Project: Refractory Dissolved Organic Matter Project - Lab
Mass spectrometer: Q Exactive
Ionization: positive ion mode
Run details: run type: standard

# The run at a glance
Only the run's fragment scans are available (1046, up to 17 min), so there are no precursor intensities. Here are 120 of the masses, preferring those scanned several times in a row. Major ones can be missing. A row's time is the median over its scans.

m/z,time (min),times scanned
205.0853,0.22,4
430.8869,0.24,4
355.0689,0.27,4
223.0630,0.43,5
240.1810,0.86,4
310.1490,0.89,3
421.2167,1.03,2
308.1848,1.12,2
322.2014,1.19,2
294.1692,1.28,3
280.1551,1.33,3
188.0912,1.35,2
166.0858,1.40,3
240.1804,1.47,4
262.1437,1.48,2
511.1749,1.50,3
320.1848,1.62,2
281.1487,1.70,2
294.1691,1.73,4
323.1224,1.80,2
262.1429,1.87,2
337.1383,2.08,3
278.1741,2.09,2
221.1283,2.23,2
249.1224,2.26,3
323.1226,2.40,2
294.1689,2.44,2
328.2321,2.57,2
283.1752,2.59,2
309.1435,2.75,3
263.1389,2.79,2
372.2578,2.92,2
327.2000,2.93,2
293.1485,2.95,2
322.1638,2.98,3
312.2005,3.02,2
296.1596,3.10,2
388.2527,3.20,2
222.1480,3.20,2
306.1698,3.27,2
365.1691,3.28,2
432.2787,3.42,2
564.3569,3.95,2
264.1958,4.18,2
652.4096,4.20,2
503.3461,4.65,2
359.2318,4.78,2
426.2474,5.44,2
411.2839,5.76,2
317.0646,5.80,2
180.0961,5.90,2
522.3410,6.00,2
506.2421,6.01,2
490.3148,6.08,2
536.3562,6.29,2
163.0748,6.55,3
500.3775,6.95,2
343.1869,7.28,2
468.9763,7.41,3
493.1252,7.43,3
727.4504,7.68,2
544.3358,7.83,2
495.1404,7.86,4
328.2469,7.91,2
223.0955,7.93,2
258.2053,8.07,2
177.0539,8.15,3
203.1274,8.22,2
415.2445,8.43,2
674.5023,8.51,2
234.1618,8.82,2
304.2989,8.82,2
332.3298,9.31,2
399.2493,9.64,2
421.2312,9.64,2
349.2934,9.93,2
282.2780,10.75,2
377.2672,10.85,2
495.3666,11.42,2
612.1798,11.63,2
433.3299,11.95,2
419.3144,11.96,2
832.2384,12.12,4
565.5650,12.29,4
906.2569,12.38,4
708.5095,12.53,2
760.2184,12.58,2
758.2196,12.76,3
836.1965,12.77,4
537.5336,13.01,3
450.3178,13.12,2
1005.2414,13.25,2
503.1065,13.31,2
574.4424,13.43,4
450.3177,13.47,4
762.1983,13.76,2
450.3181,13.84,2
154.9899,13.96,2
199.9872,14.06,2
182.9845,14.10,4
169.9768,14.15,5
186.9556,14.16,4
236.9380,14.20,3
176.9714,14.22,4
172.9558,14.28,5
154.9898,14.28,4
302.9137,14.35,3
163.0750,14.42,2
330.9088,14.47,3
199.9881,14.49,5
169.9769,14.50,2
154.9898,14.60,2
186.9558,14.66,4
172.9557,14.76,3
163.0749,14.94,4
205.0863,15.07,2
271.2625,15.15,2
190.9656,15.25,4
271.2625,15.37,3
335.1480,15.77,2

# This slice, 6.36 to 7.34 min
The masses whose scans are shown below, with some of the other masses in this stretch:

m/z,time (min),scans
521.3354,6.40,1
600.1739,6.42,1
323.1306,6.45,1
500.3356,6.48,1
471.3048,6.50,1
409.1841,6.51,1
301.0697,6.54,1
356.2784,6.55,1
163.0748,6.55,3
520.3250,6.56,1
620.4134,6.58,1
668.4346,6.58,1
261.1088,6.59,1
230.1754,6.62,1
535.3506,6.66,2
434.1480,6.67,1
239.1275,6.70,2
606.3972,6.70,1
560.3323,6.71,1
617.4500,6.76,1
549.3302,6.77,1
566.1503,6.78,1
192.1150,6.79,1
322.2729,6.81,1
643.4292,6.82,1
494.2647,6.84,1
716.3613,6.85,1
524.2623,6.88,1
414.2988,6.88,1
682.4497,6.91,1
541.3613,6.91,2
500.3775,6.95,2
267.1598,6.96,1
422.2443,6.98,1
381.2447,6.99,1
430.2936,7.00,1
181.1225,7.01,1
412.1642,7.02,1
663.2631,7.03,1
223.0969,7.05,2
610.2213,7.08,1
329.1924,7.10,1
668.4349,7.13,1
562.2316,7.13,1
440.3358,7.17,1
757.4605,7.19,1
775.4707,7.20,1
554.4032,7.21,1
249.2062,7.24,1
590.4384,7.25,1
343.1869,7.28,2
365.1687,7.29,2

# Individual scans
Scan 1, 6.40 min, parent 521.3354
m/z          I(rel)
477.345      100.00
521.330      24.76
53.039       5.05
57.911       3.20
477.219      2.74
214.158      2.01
The ion is C32H45N2O4+. (p = 0.99).
Peak formulas, by exact mass:
  53.039 = C4H5+
  477.345 = C31H45N2O2+ (loss of CO2)
  521.330 = precursor

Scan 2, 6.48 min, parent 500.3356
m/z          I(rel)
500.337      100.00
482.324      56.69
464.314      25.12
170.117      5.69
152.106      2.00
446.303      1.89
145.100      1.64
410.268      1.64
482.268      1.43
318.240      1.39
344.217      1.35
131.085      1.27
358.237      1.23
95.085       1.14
The ion is C30H46NO5+. (p = 1.00).
Peak formulas, by exact mass:
  170.117 = C9H16NO2+
  464.314 = C30H42NO3+ (loss of 2 H2O)
  482.324 = C30H44NO4+ (loss of H2O)
  500.337 = precursor

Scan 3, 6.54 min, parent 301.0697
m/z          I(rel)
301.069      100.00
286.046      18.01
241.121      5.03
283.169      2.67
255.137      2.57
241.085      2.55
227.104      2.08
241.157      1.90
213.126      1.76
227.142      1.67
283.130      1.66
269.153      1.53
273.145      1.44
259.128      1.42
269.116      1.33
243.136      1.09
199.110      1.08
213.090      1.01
The ion is C16H13O6+. (p = 0.92). Likely class: Flavonoids.
Peak formulas, by exact mass:
  213.090 = C14H13O2+ (loss of C2O4)
  286.046 = C15H10O6+•
  301.069 = precursor

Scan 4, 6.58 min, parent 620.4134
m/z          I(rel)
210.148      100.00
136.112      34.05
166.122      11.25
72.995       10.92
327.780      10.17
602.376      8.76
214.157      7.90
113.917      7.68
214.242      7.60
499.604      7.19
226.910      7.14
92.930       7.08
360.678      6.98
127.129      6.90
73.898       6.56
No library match. Tentative formulas, best first: C35H58NO8+, score 0.49. By mass alone: 166.122 C10H16NO+, 136.112 C9H14N+.

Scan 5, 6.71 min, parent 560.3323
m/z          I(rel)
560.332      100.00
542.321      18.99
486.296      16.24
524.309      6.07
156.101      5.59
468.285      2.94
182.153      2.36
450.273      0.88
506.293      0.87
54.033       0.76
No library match. Tentative formulas, best first: C28H51NO8P+, score 0.68; C33H47NNaO5+, score 0.20; C30H46N3O7+, score 0.08. If right, neutral C28H50NO8P, [M+H]+. Assuming C28H51NO8P+: assigned product ions: 542.321 C28H49NO7P+, 524.309 C28H47NO6P+, 486.296 C25H45NO6P+, 468.285 C25H43NO5P+, 450.273 C25H41NO4P+, 182.153 C11H20NO+, 156.101 C8H14NO2+. Mass differences fit H2O to 542.321, 2 H2O to 524.309.

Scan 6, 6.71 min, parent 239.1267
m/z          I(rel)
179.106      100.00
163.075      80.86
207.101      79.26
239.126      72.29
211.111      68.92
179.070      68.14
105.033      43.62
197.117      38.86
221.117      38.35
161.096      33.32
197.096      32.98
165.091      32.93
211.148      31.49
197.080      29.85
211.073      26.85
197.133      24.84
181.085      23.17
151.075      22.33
C13H19O4+; most likely C13H18O4 as [M+H]+. No structure assigned. (p = 0.85).
Peak formulas, by exact mass:
  105.033 = C7H5O+
  151.075 = C9H11O2+ (loss of C4H8O2)
  161.096 = C11H13O+ (loss of C2H6O3)
  163.075 = C10H11O2+ (loss of C3H8O2)
  165.091 = C10H13O2+ (loss of C3H6O2)
  179.070 = C10H11O3+ (loss of C3H8O)
  179.106 = C11H15O2+ (loss of C2H4O2)
  181.085 = C10H13O3+ (loss of C3H6O)
  197.080 = C10H13O4+ (loss of C3H6)
  197.117 = C11H17O3+ (loss of C2H2O)
  207.101 = C12H15O3+ (loss of CH4O)
  221.117 = C13H17O3+ (loss of H2O)
  239.126 = precursor

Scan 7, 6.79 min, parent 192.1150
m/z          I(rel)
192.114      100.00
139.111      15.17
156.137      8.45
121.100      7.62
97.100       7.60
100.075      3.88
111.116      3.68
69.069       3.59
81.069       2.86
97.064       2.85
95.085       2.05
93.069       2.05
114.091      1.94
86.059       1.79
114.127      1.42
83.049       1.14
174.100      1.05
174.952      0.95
C9H19ClNO+; most likely C9H18ClNO as [M+H]+. No structure assigned. (p = 0.77).
Chance of each structure for C9H18ClNO [M+H]+:
  9-chlorononanamide, NC(=O)CCCCCCCCCl: 44%
  other: 56%
Peak formulas, by exact mass:
  69.069 = C5H9+
  81.069 = C6H9+
  83.049 = C5H7O+
  86.059 = C4H8NO+
  93.069 = C7H9+
  95.085 = C7H11+
  97.064 = C6H9O+
  97.100 = C7H13+ (loss of C2H6ClNO)
  100.075 = C5H10NO+ (loss of C4H9Cl)
  111.116 = C8H15+ (loss of CH4ClNO)
  114.091 = C6H12NO+ (loss of C3H7Cl)
  114.127 = C7H16N+ (loss of C2H3ClO)
  156.137 = C9H18NO+ (loss of HCl)
  192.114 = precursor

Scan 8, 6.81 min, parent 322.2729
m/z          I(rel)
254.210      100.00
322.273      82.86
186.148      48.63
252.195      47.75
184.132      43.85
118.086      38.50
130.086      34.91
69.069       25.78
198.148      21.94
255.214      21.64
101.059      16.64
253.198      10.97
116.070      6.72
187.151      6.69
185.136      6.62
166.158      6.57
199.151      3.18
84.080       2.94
The ion is C20H36NO2+. (p = 1.00).
Peak formulas, by exact mass:
  69.069 = C5H9+
  101.059 = C5H9O2+
  116.070 = C5H10NO2+
  118.086 = C5H12NO2+
  130.086 = C6H12NO2+
  166.158 = C11H20N+
  184.132 = C10H18NO2+
  186.148 = C10H20NO2+
  198.148 = C11H20NO2+
  252.195 = C15H26NO2+ (loss of C5H10)
  254.210 = C15H28NO2+ (loss of C5H8)
  322.273 = precursor

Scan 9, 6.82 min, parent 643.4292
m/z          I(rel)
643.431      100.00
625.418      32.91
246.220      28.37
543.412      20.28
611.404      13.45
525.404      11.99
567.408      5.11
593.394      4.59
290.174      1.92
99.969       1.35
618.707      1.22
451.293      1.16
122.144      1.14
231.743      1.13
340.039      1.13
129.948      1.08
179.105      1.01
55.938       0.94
Precursor ion composition C37H59N2O7+; no structure assigned.
Peak formulas, by exact mass:
  246.220 = C17H28N+
  290.174 = C17H24NO3+
  525.404 = C33H53N2O3+
  543.412 = C33H55N2O4+
  611.404 = C36H55N2O6+ (loss of CH4O)
  625.418 = C37H57N2O6+ (loss of H2O)
  643.431 = precursor

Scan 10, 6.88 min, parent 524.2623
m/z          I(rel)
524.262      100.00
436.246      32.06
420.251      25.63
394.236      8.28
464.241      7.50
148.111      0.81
Best ion formula, uncertain: C30H38NO7+. (p = 0.69).
Peak formulas, by exact mass:
  394.236 = C25H32NO3+
  420.251 = C27H34NO3+
  436.246 = C27H34NO4+ (loss of C3H4O3)
  464.241 = C28H34NO5+ (loss of C2H4O2)
  524.262 = precursor

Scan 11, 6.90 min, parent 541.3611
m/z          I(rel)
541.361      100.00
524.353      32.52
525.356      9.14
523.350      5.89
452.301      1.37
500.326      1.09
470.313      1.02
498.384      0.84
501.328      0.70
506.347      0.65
The ion is C32H49N2O5+. A better scan would help confirm this.

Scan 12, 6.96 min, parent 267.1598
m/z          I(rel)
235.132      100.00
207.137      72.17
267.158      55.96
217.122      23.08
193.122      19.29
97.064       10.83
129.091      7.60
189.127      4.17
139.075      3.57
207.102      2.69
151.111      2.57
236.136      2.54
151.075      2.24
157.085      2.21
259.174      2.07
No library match. No formula scored well. Mass differences fit CH4O to 235.132, C2H4O2 to 207.137. By mass alone: 129.091 C7H13O2+, 97.064 C6H9O+.

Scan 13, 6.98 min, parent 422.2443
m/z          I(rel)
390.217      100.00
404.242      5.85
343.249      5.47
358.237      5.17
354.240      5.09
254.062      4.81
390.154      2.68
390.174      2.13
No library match. Tentative formulas, best first: C23H37NO4P+, score 0.25. Mass differences fit CH4O to 390.217.

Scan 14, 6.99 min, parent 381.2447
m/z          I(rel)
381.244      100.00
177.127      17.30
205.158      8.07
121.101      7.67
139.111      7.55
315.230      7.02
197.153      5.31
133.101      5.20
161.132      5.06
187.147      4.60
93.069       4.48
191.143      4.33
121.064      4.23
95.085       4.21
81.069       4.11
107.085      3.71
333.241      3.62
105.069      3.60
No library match. Tentative formulas, best first: C22H37O3S+, score 0.78. Assuming C22H37O3S+: peaks explained: 333.241 C21H33O3+, 315.230 C21H31O2+, 205.158 C14H21O+, 197.153 C12H21O2+, 191.143 C13H19O+, 187.147 C14H19+, 177.127 C12H17O+, 161.132 C12H17+, 139.111 C9H15O+, 133.101 C10H13+, 121.101 C9H13+, 121.064 C8H9O+, 107.085 C8H11+, 105.069 C8H9+, 95.085 C7H11+, 93.069 C7H9+, 81.069 C6H9+. Mass differences fit CH4S to 333.241.

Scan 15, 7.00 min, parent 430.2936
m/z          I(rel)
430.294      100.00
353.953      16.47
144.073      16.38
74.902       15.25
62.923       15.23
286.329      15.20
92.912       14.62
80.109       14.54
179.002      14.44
The ion is C26H40NO4+. A better scan would help confirm this.

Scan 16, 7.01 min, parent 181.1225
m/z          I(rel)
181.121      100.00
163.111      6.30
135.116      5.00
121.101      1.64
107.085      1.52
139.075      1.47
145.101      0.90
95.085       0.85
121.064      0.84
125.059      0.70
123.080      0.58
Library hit: Dihydroactinidiolide; C11H16O2; [M+H]+; CC1(C)CCCC2(C)OC(=O)C=C12.
Peak formulas, by exact mass:
  95.085 = C7H11+ (loss of C4H6O2)
  107.085 = C8H11+ (loss of C3H6O2)
  121.101 = C9H13+ (loss of C2H4O2)
  123.080 = C8H11O+ (loss of C3H6O)
  125.059 = C7H9O2+ (loss of C4H8)
  135.116 = C10H15+ (loss of CH2O2)
  139.075 = C8H11O2+ (loss of C3H6)
  145.101 = C11H13+ (loss of 2 H2O)
  163.111 = C11H15O+ (loss of H2O)
  181.121 = precursor

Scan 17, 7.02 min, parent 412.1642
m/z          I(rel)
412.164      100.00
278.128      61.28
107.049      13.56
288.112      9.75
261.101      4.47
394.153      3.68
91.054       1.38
Putatively Coelenteramide (C25H21N3O3, [M+H]+): OC(Cc1ccc(O)cc1)=Nc1ncc(-c2ccc(O)cc2)nc1Cc1ccccc1 No standard was run, so an isomer is possible.
Peak formulas, by exact mass:
  91.054 = C7H7+ benzyl/tropylium
  107.049 = C7H7O+ hydroxybenzyl
  261.101 = C17H13N2O+ (*c1ncc(-c2ccc(O)cc2)nc1Cc1ccccc1)
  278.128 = C17H16N3O+
  288.112 = C18H14N3O+
  394.153 = C25H20N3O2+ (loss of H2O)
  412.164 = precursor

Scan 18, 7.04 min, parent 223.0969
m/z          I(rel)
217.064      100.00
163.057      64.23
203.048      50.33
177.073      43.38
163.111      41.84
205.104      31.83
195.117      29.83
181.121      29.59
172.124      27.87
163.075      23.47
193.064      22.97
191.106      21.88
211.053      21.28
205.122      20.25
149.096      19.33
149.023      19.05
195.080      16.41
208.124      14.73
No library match. No formula scored well. Mass differences fit C2H4O2 to 163.075, C2H2O3 to 149.096. By mass alone: 163.111 C11H15O+, 149.096 C10H13O+.

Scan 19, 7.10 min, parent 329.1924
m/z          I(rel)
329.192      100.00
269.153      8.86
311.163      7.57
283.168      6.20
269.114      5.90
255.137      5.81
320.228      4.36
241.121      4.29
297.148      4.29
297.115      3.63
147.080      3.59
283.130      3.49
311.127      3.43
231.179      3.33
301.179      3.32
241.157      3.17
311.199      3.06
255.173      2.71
The ion is C15H30NaO6+. This ion alone may not settle the call.

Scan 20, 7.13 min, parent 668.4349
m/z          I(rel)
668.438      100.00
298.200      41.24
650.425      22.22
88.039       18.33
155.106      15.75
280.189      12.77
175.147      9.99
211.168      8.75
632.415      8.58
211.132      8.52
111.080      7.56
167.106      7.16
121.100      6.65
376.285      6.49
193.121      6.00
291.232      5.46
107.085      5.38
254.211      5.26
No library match. No formula scored well. Mass differences fit H2O to 650.425. By mass alone: 167.106 C10H15O2+, 155.106 C9H15O2+, 121.100 C9H13+, 111.080 C7H11O+, 107.085 C8H11+, 88.039 C3H6NO2+.

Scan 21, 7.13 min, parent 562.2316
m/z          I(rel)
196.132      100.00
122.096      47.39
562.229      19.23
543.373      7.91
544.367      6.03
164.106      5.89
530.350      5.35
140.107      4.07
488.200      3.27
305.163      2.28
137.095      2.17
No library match. Tentative formulas, best first: C21H40NO16+, score 0.54; C34H32N3O5+, score 0.15. Assuming C21H40NO16+: assigned product ions: 196.132 C11H18NO2+, 164.106 C10H14NO+, 140.107 C8H14NO+, 122.096 C8H12N+.

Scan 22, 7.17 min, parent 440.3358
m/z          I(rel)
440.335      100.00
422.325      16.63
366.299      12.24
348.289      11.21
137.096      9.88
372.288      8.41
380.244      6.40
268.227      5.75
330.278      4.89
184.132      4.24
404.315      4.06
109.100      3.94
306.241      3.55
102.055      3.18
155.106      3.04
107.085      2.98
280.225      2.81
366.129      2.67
The ion is C25H46NO5+. (p = 0.99).
Peak formulas, by exact mass:
  102.055 = C4H8NO2+
  107.085 = C8H11+
  109.100 = C8H13+
  137.096 = C9H13O+
  155.106 = C9H15O2+
  184.132 = C10H18NO2+
  280.225 = C17H30NO2+
  306.241 = C19H32NO2+
  330.278 = C22H36NO+
  348.289 = C22H38NO2+ (loss of C3H8O3)
  366.299 = C22H40NO3+ (loss of C3H6O2)
  372.288 = C24H38NO2+
  422.325 = C25H44NO4+ (loss of H2O)
  440.335 = precursor

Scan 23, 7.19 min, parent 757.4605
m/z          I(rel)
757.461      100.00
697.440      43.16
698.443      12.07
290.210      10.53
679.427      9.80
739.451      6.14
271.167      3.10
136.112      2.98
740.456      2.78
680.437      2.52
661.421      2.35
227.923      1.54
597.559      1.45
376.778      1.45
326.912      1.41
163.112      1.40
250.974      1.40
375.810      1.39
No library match. No formula scored well. Mass differences fit C2H4O2 to 697.440. By mass alone: 136.112 C9H14N+.

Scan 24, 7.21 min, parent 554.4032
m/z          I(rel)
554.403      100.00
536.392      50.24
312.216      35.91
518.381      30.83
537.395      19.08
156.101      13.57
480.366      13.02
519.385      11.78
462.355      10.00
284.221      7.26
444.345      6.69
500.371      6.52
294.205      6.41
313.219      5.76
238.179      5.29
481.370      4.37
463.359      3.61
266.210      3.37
C31H56NO7+; most likely C31H55NO7 as [M+H]+. No structure assigned. (p = 0.75).
Peak formulas, by exact mass:
  156.101 = C8H14NO2+
  238.179 = C14H24NO2+
  266.210 = C16H28NO2+
  284.221 = C16H30NO3+
  294.205 = C17H28NO3+
  312.216 = C17H30NO4+
  444.345 = C28H46NO3+
  462.355 = C28H48NO4+ (loss of C3H8O3)
  480.366 = C28H50NO5+ (loss of C3H6O2)
  500.371 = C31H50NO4+ (loss of 3 H2O)
  518.381 = C31H52NO5+ (loss of 2 H2O)
  536.392 = C31H54NO6+ (loss of H2O)
  554.403 = precursor

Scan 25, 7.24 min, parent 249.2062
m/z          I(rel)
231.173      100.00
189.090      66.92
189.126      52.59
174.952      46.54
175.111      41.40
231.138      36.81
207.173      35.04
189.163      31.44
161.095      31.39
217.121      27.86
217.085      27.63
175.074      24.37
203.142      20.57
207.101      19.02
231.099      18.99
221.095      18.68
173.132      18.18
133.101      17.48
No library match. No formula scored well.

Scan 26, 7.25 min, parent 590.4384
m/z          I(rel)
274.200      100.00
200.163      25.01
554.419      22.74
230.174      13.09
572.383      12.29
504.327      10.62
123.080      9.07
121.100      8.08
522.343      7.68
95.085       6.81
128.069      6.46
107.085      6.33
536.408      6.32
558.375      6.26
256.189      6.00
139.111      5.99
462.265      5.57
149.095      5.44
C35H60NO6+; most likely C35H59NO6 as [M+H]+. No structure assigned. (p = 0.79).
Peak formulas, by exact mass:
  95.085 = C7H11+
  107.085 = C8H11+
  121.100 = C9H13+
  123.080 = C8H11O+
  128.069 = C6H10NO2+
  139.111 = C9H15O+
  149.095 = C10H13O+
  200.163 = C11H22NO2+
  230.174 = C12H24NO3+
  256.189 = C14H26NO3+
  274.200 = C14H28NO4+
  536.408 = C35H54NO3+ (loss of 3 H2O)
  554.419 = C35H56NO4+ (loss of 2 H2O)

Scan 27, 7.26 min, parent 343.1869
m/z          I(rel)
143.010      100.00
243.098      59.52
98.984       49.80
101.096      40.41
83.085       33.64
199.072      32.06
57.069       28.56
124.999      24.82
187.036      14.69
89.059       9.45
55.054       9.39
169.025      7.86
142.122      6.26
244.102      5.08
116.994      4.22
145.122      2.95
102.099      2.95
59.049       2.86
[M+H]+ of C14H31O7P; best candidate, uncertain: bis(2-butoxyethyl) 2-hydroxyethyl phosphate, CCCCOCCOP(=O)(OCCO)OCCOCCCC. (p = 0.62).
Chance of each structure for C14H31O7P [M+H]+:
  bis(2-butoxyethyl) 2-hydroxyethyl phosphate, CCCCOCCOP(=O)(OCCO)OCCOCCCC: 62%
  CCCCOCCOCCOP(=O)(O)OCCOCCCC (in silico): 5%
  other: 33%
Peak formulas, by exact mass:
  55.054 = C4H7+
  57.069 = C4H9+
  83.085 = C6H11+
  89.059 = C4H9O2+
  98.984 = H4O4P+
  101.096 = C6H13O+
  124.999 = C2H6O4P+
  143.010 = C2H8O5P+
  169.025 = C4H10O5P+
  187.036 = C4H12O6P+
  199.072 = C6H16O5P+
  243.098 = C8H20O6P+

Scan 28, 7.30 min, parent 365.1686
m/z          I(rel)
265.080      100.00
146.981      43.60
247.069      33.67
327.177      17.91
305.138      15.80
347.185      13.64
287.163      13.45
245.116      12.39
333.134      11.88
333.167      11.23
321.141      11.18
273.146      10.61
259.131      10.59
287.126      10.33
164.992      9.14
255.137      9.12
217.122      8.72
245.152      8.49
Comes out with scan 27, and the two masses fit one molecule, C14H31O7P, as [M+H]+ there and [M+Na]+ here. That would make the ion C14H31NaO7P+.
Peak formulas, by exact mass:
  146.981 = C2H5NaO4P+
  164.992 = C2H7NaO5P+
  247.069 = C8H17NaO5P+
  265.080 = C8H19NaO6P+
  321.141 = C12H27NaO6P+ (loss of C2H4O)

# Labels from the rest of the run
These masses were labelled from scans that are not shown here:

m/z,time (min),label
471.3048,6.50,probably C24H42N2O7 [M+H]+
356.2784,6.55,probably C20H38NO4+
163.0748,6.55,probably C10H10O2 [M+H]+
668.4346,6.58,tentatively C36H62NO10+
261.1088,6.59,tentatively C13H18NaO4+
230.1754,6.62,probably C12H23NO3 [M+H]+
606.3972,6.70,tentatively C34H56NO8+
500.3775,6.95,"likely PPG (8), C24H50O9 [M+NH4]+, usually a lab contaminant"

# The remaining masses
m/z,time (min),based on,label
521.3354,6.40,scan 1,C32H45N2O4+
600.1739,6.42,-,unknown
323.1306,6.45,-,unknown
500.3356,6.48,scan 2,C30H46NO5+
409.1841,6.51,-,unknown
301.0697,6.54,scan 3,C16H13O6+
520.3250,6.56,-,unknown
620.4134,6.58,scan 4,unknown
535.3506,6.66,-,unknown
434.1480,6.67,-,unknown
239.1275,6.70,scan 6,probably C13H18O4 [M+H]+
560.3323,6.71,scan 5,unknown
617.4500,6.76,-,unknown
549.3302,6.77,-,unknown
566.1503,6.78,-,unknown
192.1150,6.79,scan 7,probably C9H18ClNO [M+H]+
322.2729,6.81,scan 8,C20H36NO2+
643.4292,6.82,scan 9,C37H59N2O7+
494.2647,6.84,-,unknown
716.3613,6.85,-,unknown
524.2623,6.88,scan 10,tentatively C30H38NO7+
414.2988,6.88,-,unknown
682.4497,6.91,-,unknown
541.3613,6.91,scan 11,probably C32H49N2O5+
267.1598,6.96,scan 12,unknown
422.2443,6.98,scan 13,unknown
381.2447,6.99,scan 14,unknown
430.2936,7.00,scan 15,probably C26H40NO4+
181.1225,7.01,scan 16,"putatively Dihydroactinidiolide, C11H16O2 [M+H]+"
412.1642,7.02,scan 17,"putatively Coelenteramide, C25H21N3O3 [M+H]+"
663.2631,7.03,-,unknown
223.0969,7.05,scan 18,unknown
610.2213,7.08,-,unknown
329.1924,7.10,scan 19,probably C15H30NaO6+
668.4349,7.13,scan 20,unknown
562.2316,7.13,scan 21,unknown
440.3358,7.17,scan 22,C25H46NO5+
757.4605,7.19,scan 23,unknown
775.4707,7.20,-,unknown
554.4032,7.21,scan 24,probably C31H55NO7 [M+H]+
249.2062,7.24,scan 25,unknown
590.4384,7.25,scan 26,probably C35H59NO6 [M+H]+
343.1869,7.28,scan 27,"tentatively bis(2-butoxyethyl) 2-hydroxyethyl phosphate, C14H31O7P [M+H]+, usually a lab contaminant"
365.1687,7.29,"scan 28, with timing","probably [M+Na]+ of the molecule that gives 343.1869 (tentatively bis(2-butoxyethyl) 2-hydroxyethyl phosphate), usually a lab contaminant"

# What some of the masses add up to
- At 7.28 min, 2 masses probably come from one molecule, tentatively bis(2-butoxyethyl) 2-hydroxyethyl phosphate (C14H31O7P), usually a lab contaminant: 343.1869 [M+H]+ and 365.1687 [M+Na]+.